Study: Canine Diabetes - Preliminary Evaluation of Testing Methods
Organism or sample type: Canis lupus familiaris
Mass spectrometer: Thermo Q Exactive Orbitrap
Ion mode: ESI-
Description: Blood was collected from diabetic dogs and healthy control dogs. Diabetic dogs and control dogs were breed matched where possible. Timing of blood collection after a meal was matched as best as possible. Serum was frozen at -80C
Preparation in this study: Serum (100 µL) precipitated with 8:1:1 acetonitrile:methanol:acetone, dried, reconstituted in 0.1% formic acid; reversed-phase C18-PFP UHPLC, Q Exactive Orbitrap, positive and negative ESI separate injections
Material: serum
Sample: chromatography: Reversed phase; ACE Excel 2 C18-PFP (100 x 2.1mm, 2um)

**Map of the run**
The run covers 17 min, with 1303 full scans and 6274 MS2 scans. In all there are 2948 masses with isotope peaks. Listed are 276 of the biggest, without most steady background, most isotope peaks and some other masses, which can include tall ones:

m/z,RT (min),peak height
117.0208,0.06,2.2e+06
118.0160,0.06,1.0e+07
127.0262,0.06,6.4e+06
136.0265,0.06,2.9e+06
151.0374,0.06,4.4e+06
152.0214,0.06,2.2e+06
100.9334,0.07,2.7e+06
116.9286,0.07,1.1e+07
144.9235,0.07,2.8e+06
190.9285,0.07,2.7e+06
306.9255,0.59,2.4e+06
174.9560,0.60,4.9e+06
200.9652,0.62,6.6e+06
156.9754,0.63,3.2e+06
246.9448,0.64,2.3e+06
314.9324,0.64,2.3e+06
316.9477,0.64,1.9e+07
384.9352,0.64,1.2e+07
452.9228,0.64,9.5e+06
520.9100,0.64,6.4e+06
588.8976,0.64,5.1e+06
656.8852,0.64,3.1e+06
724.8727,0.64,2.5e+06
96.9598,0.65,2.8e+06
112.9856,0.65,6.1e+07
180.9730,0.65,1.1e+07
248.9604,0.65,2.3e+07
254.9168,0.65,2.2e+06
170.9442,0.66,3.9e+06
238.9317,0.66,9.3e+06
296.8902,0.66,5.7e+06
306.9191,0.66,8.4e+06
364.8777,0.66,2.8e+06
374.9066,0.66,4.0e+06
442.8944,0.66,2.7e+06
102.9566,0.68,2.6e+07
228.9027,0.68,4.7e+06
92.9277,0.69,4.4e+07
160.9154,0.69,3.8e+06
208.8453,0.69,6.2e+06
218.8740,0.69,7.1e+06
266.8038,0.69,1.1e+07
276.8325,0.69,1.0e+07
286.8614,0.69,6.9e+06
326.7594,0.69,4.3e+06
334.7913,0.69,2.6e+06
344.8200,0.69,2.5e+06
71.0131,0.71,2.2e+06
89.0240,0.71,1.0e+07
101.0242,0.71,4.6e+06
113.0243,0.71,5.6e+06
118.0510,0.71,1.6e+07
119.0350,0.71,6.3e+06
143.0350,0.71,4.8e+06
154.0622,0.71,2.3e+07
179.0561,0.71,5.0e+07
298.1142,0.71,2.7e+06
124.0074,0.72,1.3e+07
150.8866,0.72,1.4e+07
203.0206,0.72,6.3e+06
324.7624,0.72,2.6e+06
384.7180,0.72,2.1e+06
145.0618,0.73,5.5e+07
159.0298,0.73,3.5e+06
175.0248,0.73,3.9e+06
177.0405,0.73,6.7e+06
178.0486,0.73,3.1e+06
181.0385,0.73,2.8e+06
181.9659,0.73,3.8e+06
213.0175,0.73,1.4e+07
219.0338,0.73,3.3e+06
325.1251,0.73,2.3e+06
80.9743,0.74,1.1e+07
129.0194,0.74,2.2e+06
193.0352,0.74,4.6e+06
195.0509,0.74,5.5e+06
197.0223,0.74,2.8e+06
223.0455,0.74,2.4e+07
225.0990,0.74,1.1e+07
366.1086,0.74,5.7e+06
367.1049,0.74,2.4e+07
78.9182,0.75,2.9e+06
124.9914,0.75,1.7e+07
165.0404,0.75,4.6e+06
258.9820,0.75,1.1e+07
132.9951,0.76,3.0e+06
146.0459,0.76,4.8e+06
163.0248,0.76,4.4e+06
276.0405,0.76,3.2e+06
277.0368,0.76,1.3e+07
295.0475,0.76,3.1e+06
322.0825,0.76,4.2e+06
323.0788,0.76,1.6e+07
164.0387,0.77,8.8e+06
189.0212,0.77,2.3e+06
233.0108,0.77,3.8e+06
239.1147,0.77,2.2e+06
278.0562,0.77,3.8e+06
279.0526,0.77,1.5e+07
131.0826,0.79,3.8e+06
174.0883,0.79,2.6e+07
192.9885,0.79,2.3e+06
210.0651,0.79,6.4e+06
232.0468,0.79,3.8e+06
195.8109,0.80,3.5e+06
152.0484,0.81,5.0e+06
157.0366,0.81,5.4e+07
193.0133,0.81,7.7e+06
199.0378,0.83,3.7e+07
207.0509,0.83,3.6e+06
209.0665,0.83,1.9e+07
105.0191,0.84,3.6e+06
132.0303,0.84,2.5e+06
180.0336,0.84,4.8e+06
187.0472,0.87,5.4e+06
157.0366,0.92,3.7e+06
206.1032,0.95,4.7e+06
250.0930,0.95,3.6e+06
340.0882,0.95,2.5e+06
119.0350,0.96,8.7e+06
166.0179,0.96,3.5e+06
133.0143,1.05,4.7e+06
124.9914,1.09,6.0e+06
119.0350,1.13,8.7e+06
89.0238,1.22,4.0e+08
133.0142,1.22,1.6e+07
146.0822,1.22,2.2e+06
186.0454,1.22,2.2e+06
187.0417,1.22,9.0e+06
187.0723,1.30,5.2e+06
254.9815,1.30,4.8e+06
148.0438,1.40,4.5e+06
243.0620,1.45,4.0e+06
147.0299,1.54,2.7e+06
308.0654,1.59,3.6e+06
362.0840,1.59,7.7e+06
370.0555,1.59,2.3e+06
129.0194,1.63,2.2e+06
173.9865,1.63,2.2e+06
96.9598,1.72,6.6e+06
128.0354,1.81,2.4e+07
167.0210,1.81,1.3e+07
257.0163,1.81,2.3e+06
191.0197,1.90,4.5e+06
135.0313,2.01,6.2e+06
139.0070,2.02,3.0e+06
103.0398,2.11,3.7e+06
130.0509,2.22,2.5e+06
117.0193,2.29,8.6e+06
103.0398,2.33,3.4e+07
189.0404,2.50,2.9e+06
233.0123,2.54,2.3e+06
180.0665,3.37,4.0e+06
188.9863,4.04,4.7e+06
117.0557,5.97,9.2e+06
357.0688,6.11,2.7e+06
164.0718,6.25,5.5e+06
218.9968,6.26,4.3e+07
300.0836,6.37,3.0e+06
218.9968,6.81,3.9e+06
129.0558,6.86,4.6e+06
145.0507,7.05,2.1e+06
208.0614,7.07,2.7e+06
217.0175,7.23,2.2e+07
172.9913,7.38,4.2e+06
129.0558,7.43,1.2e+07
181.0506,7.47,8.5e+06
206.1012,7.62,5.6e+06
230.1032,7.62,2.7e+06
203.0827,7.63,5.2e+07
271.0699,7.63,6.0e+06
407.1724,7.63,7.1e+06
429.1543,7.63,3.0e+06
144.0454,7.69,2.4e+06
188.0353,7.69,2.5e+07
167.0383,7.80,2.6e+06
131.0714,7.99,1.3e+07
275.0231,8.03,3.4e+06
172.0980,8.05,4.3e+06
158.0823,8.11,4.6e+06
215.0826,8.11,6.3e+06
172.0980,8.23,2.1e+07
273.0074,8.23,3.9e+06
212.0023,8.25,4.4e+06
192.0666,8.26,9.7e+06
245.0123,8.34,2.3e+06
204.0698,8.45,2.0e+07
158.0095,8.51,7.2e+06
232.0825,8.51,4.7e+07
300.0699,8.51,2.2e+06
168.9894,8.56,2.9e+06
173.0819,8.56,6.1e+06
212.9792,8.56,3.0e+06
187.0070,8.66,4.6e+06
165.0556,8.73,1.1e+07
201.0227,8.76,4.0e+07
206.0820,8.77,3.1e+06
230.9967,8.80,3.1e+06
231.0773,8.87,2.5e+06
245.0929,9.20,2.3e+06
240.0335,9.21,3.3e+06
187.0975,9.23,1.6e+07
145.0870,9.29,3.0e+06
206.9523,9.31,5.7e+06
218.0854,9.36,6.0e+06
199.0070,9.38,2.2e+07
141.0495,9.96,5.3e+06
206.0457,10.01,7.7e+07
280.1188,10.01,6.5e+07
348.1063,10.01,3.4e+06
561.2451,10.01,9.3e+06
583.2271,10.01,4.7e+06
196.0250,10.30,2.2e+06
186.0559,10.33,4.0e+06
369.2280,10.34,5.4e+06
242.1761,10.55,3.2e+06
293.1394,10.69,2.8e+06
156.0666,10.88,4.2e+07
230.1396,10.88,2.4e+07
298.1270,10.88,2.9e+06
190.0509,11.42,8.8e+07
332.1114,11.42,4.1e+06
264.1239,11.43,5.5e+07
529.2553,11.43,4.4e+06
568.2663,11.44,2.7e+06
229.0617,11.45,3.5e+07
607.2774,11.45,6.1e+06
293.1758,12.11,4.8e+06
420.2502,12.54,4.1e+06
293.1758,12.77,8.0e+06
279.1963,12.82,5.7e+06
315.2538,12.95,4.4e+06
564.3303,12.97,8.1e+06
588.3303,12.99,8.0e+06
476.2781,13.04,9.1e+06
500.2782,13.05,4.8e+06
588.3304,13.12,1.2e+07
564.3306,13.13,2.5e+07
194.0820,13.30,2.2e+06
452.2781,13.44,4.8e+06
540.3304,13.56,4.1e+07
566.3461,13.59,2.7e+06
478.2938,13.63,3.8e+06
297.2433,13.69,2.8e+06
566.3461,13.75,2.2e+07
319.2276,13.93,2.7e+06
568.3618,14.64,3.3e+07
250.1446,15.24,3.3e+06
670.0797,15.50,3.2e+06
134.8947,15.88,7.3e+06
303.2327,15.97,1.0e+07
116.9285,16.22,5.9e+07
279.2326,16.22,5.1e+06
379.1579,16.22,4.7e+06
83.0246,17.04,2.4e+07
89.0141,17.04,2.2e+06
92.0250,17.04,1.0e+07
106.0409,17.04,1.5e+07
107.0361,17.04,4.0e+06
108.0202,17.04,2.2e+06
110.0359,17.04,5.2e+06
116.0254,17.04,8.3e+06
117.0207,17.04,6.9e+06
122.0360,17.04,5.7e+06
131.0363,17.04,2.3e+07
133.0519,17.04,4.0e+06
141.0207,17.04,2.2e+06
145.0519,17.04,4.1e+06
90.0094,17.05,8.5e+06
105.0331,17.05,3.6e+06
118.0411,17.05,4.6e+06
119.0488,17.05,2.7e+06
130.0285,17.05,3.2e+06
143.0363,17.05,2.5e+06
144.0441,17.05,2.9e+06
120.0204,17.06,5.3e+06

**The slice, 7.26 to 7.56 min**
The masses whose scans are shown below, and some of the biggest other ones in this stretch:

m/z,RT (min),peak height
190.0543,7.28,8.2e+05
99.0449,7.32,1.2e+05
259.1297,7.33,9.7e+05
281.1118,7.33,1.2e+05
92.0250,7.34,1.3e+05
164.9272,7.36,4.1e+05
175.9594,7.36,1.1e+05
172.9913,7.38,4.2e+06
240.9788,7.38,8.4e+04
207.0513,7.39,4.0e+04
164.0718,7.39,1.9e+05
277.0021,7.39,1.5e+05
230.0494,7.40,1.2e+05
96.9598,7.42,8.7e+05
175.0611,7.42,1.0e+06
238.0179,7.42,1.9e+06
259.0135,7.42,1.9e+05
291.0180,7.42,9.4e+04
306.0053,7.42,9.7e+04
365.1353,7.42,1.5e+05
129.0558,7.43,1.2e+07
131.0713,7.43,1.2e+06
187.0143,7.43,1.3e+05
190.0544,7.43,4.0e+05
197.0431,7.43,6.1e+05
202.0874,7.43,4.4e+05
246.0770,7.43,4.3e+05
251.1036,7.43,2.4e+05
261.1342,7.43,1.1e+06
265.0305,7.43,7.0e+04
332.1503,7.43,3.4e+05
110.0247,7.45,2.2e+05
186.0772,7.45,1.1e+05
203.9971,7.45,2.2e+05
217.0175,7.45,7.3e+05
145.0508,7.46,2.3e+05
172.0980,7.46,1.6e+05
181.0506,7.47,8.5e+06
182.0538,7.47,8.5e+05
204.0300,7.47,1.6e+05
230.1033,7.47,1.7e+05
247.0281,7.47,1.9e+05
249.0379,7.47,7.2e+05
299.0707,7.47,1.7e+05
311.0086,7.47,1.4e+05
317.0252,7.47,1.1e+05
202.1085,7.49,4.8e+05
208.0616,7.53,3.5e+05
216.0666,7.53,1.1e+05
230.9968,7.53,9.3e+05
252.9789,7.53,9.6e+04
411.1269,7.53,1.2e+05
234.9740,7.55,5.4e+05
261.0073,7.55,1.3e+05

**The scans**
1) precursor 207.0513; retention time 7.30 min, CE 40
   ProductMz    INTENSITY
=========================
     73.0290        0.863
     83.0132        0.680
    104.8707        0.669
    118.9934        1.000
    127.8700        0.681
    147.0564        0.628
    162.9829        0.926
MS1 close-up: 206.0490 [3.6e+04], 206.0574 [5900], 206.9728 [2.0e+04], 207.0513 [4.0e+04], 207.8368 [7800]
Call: The ion is C7H11O7-. A better scan would help confirm this. Much of the strong signal is not assigned to this ion.

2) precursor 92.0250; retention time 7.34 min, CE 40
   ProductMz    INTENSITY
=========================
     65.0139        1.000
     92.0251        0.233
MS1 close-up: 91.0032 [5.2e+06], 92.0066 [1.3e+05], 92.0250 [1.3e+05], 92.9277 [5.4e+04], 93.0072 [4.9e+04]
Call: Likely formula C4H3N3 ([M-H]-, ion C4H2N3-). Confidence 0.97.
Annotated peaks:
65.0139: C3HN2- loss of HCN
92.0251: C4H2N3- (precursor)

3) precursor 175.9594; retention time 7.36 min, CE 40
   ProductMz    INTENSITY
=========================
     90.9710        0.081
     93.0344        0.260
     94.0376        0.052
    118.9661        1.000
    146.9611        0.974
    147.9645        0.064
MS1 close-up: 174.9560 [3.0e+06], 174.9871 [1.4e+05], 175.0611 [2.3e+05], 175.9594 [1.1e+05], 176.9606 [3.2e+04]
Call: Reads as inorganic or metal-containing ion. Confidence 0.80.

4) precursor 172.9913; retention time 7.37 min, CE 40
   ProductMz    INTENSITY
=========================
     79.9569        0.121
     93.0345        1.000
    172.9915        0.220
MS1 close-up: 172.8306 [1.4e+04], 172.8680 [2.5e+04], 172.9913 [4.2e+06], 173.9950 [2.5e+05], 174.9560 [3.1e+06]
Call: C6H6O4S, seen as [M-H]-; assigned to Phenylsulfate, O=S(=O)(O)Oc1ccccc1. Confidence 0.94. Likely class: Organic sulfuric acids and derivatives.
Chance of each structure for C6H6O4S [M-H]-:
0.94 Phenylsulfate, O=S(=O)(O)Oc1ccccc1
0.06 not listed
Annotated peaks:
93.0345: C6H5O- (piece *Oc1ccccc1)
172.9915: C6H5O4S- (precursor)

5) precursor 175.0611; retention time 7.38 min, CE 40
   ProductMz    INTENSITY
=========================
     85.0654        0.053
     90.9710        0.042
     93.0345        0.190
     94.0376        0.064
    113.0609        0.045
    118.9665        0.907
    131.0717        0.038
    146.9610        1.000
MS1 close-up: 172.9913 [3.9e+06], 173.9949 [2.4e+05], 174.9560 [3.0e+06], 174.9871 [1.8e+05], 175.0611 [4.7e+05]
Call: The ion is C7H11O5-. Much of the strong signal is not assigned to this ion. The spectrum may be mixed.

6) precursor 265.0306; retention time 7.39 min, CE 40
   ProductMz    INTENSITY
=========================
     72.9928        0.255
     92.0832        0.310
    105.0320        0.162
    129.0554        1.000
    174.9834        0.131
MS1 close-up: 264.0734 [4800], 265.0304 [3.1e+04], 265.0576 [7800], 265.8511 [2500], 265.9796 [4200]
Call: Not annotated.

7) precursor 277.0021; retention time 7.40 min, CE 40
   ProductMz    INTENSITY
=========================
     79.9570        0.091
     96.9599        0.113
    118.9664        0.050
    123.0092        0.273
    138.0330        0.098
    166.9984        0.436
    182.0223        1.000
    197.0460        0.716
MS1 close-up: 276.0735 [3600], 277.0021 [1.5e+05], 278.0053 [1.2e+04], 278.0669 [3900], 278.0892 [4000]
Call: The ion is C9H9O8S-. Confidence 1.00. Likely class: Benzene and substituted derivatives.
Annotated peaks:
96.9599: HO4S- loss of C9H8O4
182.0223: C8H6O5-•
197.0460: C9H9O5- loss of SO3

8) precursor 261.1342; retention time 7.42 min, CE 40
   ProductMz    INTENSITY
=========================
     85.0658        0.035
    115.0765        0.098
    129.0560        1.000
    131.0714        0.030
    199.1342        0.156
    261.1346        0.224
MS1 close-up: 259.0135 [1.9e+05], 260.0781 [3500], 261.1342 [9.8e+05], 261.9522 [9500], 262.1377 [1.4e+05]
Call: Likely formula C12H22O6 ([M-H]-, ion C12H21O6-). Confidence 0.99. Likely class: Fatty Acyls.
Chance of each structure for C12H22O6 [M-H]-:
0.11 2,3-dihydroxy-2,3-bis(2-methylpropyl)butanedioic acid, CC(C)CC(O)(C(=O)O)C(O)(CC(C)C)C(=O)O
0.11 2,3-dibutyl-2,3-dihydroxybutanedioic acid, CCCCC(O)(C(=O)O)C(O)(CCCC)C(=O)O
0.04 2,3-di(butan-2-yl)-2,3-dihydroxybutanedioic acid, CCC(C)C(O)(C(=O)O)C(O)(C(=O)O)C(C)CC
0.74 not listed
Annotated peaks:
115.0765: C6H11O2- loss of C6H10O4
129.0560: C6H9O3- loss of C6H12O3
199.1342: C11H19O3- loss of CH2O3
261.1346: C12H21O6- (precursor)

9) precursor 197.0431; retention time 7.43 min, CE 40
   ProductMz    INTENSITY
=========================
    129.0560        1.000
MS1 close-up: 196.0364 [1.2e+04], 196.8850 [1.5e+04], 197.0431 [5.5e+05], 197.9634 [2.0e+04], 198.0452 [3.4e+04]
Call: Elutes with scan 5, and together they fit one molecule, C6H10O3, as [M+HCOO]- there and [M-H+HCOONa]- here. That would make the ion C7H10NaO5-.
Annotated peaks:
129.0560: C6H9O3- loss of CHNaO2

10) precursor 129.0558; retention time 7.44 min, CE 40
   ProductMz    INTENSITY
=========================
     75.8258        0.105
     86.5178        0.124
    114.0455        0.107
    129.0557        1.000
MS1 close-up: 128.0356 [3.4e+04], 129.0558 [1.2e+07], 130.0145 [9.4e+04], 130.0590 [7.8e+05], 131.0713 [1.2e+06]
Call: Comes out with scan 9, and the two masses fit one molecule, C6H10O3, as [M-H+HCOONa]- there and [M-H]- here. The ion is then C6H9O3-.

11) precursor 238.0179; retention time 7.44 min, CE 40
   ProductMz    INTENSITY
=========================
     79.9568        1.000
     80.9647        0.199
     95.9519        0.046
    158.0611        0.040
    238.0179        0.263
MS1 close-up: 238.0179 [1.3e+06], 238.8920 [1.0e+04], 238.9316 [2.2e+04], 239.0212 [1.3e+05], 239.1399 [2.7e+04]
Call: Likely formula C10H9NO4S ([M-H]-, ion C10H8NO4S-). Confidence 1.00.
Annotated peaks:
80.9647: HO3S- loss of C10H7NO
238.0179: C10H8NO4S- (precursor)

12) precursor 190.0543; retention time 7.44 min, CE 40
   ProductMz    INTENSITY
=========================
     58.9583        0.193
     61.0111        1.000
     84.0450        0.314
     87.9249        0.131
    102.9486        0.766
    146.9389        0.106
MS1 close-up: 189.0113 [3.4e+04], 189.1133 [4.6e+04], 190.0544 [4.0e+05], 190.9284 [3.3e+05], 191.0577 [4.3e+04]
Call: The ion is C7H12NO3S-. Confidence 0.99.
Annotated peaks:
61.0111: C2H5S- loss of C5H7NO3
84.0450: C4H6NO- loss of C3H6O2S

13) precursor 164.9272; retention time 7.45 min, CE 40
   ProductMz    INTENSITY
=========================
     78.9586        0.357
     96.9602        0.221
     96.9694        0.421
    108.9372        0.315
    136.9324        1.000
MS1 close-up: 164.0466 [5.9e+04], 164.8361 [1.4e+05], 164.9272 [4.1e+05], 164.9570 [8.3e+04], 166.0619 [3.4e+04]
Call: Reads as inorganic or metal-containing ion. Confidence 0.80.

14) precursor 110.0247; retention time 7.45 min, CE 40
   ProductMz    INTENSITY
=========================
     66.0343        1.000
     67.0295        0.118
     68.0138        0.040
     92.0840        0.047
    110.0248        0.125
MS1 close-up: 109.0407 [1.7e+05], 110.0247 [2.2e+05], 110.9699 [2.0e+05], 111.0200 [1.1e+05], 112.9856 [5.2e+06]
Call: Likely formula C5H5NO2 ([M-H]-, ion C5H4NO2-). Confidence 0.92.
Chance of each structure for C5H5NO2 [M-H]-:
0.14 3-methylpyrrole-2,5-dione, CC1=CC(=O)NC1=O
0.10 Pyrrole-2-carboxylic acid, O=C(O)c1ccc[nH]1
0.07 2,3-Dihydroxypyridine, Oc1cccnc1O
0.69 not listed
Annotated peaks:
66.0343: C4H4N- loss of CO2
68.0138: C3H2NO- loss of C2H2O
110.0248: C5H4NO2- (precursor)

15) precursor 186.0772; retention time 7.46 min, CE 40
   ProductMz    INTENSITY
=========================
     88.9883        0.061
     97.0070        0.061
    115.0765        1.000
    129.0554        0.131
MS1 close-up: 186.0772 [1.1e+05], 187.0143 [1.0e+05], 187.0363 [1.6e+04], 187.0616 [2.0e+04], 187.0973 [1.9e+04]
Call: Likely formula C8H13NO4 ([M-H]-, ion C8H12NO4-). Confidence 0.78. Likely class: Carboxylic acids and derivatives.
Annotated peaks:
88.9883: C2HO4- loss of C6H11N
115.0765: C6H11O2- loss of C2HNO2
129.0554: C6H9O3- loss of C2H3NO

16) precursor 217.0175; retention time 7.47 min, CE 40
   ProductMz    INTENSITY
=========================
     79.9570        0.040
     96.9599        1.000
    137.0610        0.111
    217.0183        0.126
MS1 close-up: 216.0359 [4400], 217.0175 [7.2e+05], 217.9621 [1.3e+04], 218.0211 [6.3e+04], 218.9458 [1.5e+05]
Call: Likely formula C8H10O5S ([M-H]-, ion C8H9O5S-). Confidence 1.00.
Annotated peaks:
96.9599: HO4S- loss of C8H8O
137.0610: C8H9O2- loss of SO3
217.0183: C8H9O5S- (precursor)

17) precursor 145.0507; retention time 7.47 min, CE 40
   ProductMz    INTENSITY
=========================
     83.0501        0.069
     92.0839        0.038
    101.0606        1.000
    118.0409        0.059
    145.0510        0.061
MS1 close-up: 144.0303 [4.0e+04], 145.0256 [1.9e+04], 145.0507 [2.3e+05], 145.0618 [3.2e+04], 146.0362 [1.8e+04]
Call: The ion is C6H9O4-. Confidence 1.00.
Annotated peaks:
83.0501: C5H7O- loss of CH2O3
101.0606: C5H9O2- loss of CO2
145.0510: C6H9O4- (precursor)

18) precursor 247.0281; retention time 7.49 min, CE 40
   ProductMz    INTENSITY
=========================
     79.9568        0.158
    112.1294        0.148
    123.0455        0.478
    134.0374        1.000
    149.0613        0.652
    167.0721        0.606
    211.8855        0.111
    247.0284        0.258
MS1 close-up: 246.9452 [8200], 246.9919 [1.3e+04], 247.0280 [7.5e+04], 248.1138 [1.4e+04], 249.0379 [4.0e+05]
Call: Likely formula C9H12O6S ([M-H]-, ion C9H11O6S-). Confidence 0.90.
Annotated peaks:
123.0455: C7H7O2- loss of C2H4O4S
134.0374: C8H6O2-•
149.0613: C9H9O2- loss of H2O4S
167.0721: C9H11O3- loss of SO3
247.0284: C9H11O6S- (precursor)

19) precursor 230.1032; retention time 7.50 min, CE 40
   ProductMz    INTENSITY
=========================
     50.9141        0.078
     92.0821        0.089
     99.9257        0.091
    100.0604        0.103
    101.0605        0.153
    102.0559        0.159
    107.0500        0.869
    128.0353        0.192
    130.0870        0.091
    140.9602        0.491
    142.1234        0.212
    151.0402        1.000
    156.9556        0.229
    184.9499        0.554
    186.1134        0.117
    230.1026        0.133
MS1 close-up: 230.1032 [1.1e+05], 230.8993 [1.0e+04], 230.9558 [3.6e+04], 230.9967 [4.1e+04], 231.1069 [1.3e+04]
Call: Tentative composition C10H16NO5-. Confidence 0.77.
Chance of each structure for C10H17NO5 [M-H]-:
0.09 Glu-C5:0, CCCCC(=O)NC(CCC(=O)O)C(=O)O (in silico)
0.09 2-(2-methylbutanoylamino)pentanedioic acid, CCC(C)C(=O)NC(CCC(=O)O)C(=O)O
0.09 CC(C)CC(=O)NC(CCC(=O)O)C(=O)O
0.73 not listed
Annotated peaks:
101.0605: C5H9O2- loss of C5H7NO3
102.0559: C4H8NO2- loss of C6H8O3
107.0500: C7H7O- loss of C3H9NO4
128.0353: C5H6NO3- loss of C5H10O2
130.0870: C6H12NO2- loss of C4H4O3
142.1234: C8H16NO- loss of C2O4
151.0402: C8H7O3-
186.1134: C9H16NO3- loss of CO2
230.1026: C10H16NO5- (precursor)

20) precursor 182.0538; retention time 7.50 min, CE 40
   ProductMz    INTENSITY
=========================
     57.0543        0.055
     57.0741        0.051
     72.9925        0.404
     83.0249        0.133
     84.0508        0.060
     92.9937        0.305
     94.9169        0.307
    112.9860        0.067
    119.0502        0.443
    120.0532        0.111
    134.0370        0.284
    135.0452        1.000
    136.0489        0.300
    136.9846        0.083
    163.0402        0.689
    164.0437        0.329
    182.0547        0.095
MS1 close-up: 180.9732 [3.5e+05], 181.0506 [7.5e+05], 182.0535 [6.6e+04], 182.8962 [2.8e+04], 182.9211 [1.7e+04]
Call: The ion is C9H9O4-. What was isolated is the M+1 isotope of that ion. Confidence 0.90.

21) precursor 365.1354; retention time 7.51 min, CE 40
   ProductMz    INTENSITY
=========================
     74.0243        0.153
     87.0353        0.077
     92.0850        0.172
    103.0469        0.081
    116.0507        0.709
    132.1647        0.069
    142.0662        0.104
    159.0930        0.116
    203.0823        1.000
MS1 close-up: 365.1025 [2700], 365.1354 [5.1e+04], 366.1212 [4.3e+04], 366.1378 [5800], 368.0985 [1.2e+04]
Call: Likely formula C17H22N2O7 ([M-H]-, ion C17H21N2O7-). Confidence 0.92.
Chance of each structure for C17H22N2O7 [M-H]-:
0.07 1-beta-D-Glucopyranosyl-L-tryptophan, NC(Cc1cn(C2OC(CO)C(O)C(O)C2O)c2ccccc12)C(=O)O
0.05 N-(1-Deoxy-1-fructosyl)tryptophan, O=C(O)C(Cc1c[nH]c2ccccc12)NCC1(O)OC(CO)C(O)C1O
0.05 NC(Cc1c[nH]c2ccccc12)C(=O)OCC1OC(O)C(O)C(O)C1O
0.03 NC(Cc1c[nH]c2ccccc12)C(=O)OCC1OC(O)(CO)C(O)C1O
0.03 NC(Cc1c[nH]c2ccccc12)C(=O)OC1C(O)OC(CO)C(O)C1O
0.77 not listed
Annotated peaks:
74.0243: C2H4NO2-
116.0507: C8H6N-
142.0662: C10H8N-
159.0930: C10H11N2-
203.0823: C11H11N2O2- loss of C6H10O5

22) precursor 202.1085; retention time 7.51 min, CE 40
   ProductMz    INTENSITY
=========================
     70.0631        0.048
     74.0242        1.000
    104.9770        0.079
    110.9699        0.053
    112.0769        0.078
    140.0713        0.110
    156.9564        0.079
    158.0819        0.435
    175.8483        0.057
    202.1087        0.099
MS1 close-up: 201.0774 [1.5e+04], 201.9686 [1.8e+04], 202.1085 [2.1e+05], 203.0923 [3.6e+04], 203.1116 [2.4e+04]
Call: Likely formula C9H17NO4 ([M-H]-, ion C9H16NO4-). Confidence 0.99. Likely class: Carboxylic acids and derivatives.
Chance of each structure for C9H17NO4 [M-H]-:
0.09 Thr-C5:0, CCCCC(=O)NC(C(=O)O)C(C)O (in silico)
0.06 3-hydroxy-2-(3-methylbutanoylamino)butanoic acid, CC(C)CC(=O)NC(C(=O)O)C(C)O (in silico)
0.85 not listed
Annotated peaks:
74.0242: C2H4NO2- loss of C7H12O2
112.0769: C6H10NO- loss of C3H6O3
140.0713: C7H10NO2- loss of C2H6O2
158.0819: C7H12NO3- loss of C2H4O
202.1087: C9H16NO4- (precursor)

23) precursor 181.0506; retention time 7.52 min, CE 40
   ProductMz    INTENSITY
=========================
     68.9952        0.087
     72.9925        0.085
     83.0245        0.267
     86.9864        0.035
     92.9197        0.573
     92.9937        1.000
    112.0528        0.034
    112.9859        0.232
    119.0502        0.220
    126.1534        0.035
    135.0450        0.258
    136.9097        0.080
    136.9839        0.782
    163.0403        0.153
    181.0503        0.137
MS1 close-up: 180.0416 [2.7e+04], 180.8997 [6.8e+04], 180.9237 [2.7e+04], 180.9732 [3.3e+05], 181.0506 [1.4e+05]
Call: The ion is C9H9O4-. Much of the strong signal is not assigned to this ion. The spectrum may be mixed.

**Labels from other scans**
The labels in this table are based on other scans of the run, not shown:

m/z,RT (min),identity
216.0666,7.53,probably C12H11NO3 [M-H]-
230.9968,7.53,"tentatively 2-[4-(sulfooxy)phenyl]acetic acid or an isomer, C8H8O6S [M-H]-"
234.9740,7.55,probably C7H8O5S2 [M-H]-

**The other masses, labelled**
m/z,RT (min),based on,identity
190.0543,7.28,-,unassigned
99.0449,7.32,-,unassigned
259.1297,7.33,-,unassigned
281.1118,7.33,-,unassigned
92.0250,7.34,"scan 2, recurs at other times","probably C4H3N3 [M-H]- (perhaps background, or a peak's tail)"
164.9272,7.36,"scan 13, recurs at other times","probably an inorganic or metal-containing ion (perhaps background, or a peak's tail)"
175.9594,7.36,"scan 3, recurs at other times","probably an inorganic or metal-containing ion (perhaps background, or a peak's tail)"
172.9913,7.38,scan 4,"Phenylsulfate, C6H6O4S [M-H]-"
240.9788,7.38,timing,probably [M-H+HCOONa]- of the molecule that gives 172.9913 (Phenylsulfate)
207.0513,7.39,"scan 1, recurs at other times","probably C7H11O7- (the spectrum may be mixed) (perhaps background, or a peak's tail)"
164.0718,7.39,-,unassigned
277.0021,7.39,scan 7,C9H9O8S-
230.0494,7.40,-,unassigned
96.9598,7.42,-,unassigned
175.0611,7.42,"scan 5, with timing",probably [M+HCOO]- of the molecule that gives 197.0431 (C6H10O3)
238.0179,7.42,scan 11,probably C10H9NO4S [M-H]-
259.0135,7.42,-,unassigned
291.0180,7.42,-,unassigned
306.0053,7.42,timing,probably [M-H+HCOONa]- of the molecule that gives 238.0179 (C10H9NO4S)
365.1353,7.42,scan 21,probably C17H22N2O7 [M-H]-
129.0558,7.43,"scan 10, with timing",probably [M-H]- of the molecule that gives 197.0431 (C6H10O3)
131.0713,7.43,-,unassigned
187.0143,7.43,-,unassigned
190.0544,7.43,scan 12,C7H12NO3S-
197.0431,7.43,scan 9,probably C6H10O3 [M-H+HCOONa]-
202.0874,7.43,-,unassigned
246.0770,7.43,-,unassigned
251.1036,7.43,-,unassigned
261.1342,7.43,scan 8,probably C12H22O6 [M-H]-
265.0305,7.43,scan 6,unassigned
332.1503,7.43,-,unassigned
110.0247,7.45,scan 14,probably C5H5NO2 [M-H]-
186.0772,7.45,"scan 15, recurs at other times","probably C8H13NO4 [M-H]- (perhaps background, or a peak's tail)"
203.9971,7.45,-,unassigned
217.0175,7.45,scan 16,probably C8H10O5S [M-H]-
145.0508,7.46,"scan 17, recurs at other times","C6H9O4- (perhaps background, or a peak's tail)"
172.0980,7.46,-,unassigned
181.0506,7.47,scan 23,probably C9H9O4- (the spectrum may be mixed)
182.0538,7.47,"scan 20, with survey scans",probably an isotope peak of 181.0506
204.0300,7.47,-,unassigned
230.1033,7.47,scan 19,tentatively C10H16NO5-
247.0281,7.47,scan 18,probably C9H12O6S [M-H]-
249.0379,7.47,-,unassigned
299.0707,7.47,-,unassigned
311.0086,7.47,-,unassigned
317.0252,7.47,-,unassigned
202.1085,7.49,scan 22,probably C9H17NO4 [M-H]-
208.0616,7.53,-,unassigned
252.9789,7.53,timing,probably [M+Na-2H]- of the molecule that gives 230.9968 (tentatively 2-[4-(sulfooxy)phenyl]acetic acid or an isomer)
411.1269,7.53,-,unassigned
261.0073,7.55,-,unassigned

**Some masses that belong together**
- At 7.38 min, 2 masses probably come from one molecule, Phenylsulfate (C6H6O4S): 172.9913 [M-H]- and 240.9788 [M-H+HCOONa]-.
- At 7.42 min, 2 masses probably come from one molecule, C10H9NO4S: 238.0179 [M-H]- and 306.0053 [M-H+HCOONa]-.
- At 7.43 min, 3 masses probably come from one molecule, C6H10O3: 197.0431 [M-H+HCOONa]-, 129.0558 [M-H]- and 175.0611 [M+HCOO]-.
- At 7.53 min, 2 masses probably come from one molecule, tentatively 2-[4-(sulfooxy)phenyl]acetic acid or an isomer (C8H8O6S): 230.9968 [M-H]- and 252.9789 [M+Na-2H]-.